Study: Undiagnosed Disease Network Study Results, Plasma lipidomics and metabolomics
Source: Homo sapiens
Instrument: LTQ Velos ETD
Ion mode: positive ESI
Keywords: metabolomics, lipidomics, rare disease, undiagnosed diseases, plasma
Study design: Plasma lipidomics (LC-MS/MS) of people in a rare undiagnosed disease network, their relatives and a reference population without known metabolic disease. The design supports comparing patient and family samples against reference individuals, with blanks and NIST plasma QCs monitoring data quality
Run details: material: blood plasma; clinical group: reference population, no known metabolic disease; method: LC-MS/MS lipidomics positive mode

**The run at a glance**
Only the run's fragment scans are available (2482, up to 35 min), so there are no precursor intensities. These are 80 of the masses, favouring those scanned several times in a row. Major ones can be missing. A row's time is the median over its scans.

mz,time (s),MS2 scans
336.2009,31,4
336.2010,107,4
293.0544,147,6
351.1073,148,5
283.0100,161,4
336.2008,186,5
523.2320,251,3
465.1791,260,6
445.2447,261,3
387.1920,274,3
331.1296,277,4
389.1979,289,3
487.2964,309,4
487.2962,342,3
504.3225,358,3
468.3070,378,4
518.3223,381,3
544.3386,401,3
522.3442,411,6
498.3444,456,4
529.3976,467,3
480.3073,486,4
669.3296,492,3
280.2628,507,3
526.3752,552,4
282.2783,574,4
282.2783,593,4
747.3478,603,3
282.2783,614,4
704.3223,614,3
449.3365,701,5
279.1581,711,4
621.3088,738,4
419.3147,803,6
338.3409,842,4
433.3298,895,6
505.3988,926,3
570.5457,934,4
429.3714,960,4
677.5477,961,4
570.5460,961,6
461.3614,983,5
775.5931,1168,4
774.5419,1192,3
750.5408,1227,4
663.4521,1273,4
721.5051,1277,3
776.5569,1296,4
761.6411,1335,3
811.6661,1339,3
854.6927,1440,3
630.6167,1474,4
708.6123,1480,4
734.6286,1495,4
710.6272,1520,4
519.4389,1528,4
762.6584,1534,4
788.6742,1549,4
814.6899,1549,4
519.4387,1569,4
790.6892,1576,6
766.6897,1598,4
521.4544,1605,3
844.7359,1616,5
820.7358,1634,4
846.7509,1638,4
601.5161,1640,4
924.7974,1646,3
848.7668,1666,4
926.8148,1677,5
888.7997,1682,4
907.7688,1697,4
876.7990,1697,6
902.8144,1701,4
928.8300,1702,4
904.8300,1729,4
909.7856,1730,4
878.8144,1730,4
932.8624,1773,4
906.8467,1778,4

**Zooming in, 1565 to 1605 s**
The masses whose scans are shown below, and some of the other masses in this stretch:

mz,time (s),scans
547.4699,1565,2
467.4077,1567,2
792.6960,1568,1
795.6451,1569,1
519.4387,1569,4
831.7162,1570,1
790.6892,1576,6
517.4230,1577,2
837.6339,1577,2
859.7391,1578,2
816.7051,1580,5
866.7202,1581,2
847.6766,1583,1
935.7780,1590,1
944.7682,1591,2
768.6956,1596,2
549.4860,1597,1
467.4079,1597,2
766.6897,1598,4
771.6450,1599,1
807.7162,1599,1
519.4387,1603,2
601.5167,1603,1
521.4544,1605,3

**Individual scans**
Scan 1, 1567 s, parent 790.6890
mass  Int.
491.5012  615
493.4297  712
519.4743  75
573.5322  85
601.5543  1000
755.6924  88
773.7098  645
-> Fragments: 601.5543 C40H73O3+, 519.4743 C34H63O3+. C49H92NO6+; most likely C49H88O6 as [M+NH4]+. No structure assigned.

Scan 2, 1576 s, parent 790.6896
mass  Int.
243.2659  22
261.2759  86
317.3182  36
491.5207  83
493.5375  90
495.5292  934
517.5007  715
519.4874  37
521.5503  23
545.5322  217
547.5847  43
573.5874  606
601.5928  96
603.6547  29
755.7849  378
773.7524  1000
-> Ion formula probably C49H92NO6+. Some main peaks are unassigned, so the spectrum may be mixed.

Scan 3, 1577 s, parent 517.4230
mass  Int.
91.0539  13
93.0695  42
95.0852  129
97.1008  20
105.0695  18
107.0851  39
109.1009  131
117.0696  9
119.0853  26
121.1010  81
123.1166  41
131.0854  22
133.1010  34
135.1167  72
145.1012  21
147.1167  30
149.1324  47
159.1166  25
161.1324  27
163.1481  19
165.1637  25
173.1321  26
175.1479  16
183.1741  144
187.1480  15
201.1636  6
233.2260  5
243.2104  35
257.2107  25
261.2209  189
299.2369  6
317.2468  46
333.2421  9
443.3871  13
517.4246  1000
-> Fragment formulas: 261.2209 C18H29O+, 183.1741 C12H23O+, 109.1009 C8H13+, 95.0852 C7H11+. Ion formula C33H57O4+; adduct and structure open. (p = 1.00) Likely class: Glycerolipids.

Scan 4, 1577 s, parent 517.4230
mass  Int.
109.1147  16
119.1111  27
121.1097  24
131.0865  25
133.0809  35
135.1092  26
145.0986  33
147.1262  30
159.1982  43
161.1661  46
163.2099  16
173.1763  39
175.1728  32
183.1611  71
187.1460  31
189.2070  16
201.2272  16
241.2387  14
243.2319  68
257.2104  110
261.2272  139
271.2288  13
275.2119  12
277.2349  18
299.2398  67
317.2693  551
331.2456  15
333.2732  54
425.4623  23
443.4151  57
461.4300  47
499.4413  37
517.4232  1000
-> C33H57O4+; most likely C33H58O5 as [M+H-H2O]+. No structure assigned. (p = 0.88) Likely class: Glycerolipids. This scan alone may not settle the call.

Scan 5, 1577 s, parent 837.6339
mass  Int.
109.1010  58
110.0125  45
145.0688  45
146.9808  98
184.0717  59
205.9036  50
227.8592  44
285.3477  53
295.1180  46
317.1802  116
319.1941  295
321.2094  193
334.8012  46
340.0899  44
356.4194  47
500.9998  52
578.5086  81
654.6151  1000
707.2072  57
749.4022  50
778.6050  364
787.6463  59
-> Ion formula probably C51H90KO6+.

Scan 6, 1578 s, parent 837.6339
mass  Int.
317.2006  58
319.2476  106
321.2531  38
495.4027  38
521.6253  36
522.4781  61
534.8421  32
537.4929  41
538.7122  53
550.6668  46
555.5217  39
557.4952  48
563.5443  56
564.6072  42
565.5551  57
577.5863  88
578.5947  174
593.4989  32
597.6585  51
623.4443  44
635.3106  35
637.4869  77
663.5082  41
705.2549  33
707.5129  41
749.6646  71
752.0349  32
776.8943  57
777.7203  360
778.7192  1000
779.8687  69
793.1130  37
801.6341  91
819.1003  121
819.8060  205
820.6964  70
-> Ion formula probably C51H90KO6+. Another ion of the same compound would help confirm this.

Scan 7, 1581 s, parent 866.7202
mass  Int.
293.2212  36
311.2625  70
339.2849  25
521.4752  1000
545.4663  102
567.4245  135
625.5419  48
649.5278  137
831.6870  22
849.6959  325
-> Losses from the precursor: NH3 to 849.6959. Ion formula C55H96NO6+; adduct and structure open.

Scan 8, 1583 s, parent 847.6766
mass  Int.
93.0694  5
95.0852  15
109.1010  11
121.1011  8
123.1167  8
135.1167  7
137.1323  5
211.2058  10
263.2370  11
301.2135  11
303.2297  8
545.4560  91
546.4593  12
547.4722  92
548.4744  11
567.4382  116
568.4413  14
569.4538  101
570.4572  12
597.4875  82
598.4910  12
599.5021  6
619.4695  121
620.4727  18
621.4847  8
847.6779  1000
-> Fragments: 619.4695 C39H64NaO4+, 547.4722 C35H63O4+, 545.4560 C35H61O4+. C53H92NaO6+; most likely C53H92O6 as [M+Na]+. No structure assigned. (p = 0.98) Likely class: Glycerolipids.

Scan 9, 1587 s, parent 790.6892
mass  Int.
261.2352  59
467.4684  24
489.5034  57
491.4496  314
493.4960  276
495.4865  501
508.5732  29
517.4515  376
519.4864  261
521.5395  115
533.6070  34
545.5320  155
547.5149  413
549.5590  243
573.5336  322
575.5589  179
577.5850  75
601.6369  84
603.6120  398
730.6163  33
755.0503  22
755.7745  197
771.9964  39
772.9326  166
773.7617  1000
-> Ion formula probably C49H92NO6+. This scan alone may not settle the call.

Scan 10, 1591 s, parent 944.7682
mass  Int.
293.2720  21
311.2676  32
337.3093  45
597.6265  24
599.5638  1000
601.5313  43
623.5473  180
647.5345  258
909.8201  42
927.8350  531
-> Fragment formulas: 601.5313 C43H69O+, 337.3093 C22H41O2+. Ion formula C61H102NO6+; adduct and structure open. (p = 0.90)

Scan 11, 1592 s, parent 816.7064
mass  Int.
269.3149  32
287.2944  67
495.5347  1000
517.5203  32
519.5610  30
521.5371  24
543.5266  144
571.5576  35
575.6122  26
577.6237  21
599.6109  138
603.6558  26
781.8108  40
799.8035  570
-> Ion formula C51H94NO6+; adduct and structure open. (p = 0.97) Likely class: Glycerolipids. This scan alone may not settle the call.

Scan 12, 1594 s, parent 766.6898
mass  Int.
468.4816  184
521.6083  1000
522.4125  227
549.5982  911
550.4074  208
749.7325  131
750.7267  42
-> Ion formula probably C47H92NO6+.

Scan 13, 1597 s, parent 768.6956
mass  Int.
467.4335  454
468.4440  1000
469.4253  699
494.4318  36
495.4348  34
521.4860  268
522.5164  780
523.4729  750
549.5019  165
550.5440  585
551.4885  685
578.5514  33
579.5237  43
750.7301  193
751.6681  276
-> Losses from the precursor: NH3 to 751.6681. Ion formula probably C47H92NO6+. The selected precursor is its M+2 isotope peak.

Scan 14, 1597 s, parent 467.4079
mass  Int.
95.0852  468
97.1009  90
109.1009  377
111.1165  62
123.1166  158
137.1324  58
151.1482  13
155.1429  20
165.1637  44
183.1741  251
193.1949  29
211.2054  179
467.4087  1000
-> Fragments: 211.2054 C14H27O+, 183.1741 C12H23O+, 109.1009 C8H13+, 95.0852 C7H11+. Ion formula probably C29H55O4+. (p = 0.66) Likely class: Glycerolipids.

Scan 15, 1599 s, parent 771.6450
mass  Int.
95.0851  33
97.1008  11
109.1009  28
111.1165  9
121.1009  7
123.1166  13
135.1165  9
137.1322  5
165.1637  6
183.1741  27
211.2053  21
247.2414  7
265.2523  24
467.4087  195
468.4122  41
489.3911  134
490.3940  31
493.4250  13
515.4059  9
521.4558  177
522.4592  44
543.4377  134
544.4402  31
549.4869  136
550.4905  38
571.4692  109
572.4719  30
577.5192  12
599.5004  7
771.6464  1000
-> Assigned ions: 571.4692 C35H64NaO4+, 549.4869 C35H65O4+, 543.4377 C33H60NaO4+, 521.4558 C33H61O4+, 467.4087 C29H55O4+, 95.0851 C7H11+. C47H88NaO6+; most likely C47H88O6 as [M+Na]+. No structure assigned. (p = 0.95) Likely class: Glycerolipids.

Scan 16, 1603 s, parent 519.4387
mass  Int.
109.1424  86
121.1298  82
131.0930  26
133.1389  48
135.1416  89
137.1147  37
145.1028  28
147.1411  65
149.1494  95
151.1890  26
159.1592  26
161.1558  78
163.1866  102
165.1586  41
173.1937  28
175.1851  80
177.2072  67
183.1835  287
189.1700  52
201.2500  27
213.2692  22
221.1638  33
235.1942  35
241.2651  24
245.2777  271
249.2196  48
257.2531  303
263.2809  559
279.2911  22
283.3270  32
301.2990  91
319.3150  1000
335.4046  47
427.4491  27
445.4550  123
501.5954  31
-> Ion formula C33H59O4+; adduct and structure open. This scan alone may not settle the call.

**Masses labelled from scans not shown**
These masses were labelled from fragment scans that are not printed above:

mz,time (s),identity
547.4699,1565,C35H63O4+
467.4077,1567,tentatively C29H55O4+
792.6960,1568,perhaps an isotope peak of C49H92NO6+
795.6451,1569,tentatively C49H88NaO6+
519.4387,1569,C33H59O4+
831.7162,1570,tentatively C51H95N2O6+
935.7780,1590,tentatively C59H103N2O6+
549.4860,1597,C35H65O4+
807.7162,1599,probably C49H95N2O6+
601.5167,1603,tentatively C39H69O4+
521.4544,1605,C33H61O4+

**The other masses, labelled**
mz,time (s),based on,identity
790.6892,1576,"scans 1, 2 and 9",probably C49H88O6 [M+NH4]+
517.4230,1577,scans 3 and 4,probably C33H58O5 [M+H-H2O]+
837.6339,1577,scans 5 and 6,tentatively C51H90KO6+
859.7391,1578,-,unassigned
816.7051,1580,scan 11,probably C51H94NO6+
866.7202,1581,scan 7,probably C55H96NO6+
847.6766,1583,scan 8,probably C53H92O6 [M+Na]+
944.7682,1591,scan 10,C61H102NO6+
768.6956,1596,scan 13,perhaps an isotope peak of C47H92NO6+
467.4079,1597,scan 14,tentatively C29H55O4+
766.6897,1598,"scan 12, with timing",probably [M+NH4]+ of the molecule that gives 771.6450 (C47H88O6)
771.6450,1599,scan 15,probably C47H88O6 [M+Na]+
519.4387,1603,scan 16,probably C33H59O4+

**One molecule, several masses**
- At 1599 s, 2 masses probably come from one molecule, C47H88O6: 771.6450 [M+Na]+ and 766.6897 [M+NH4]+.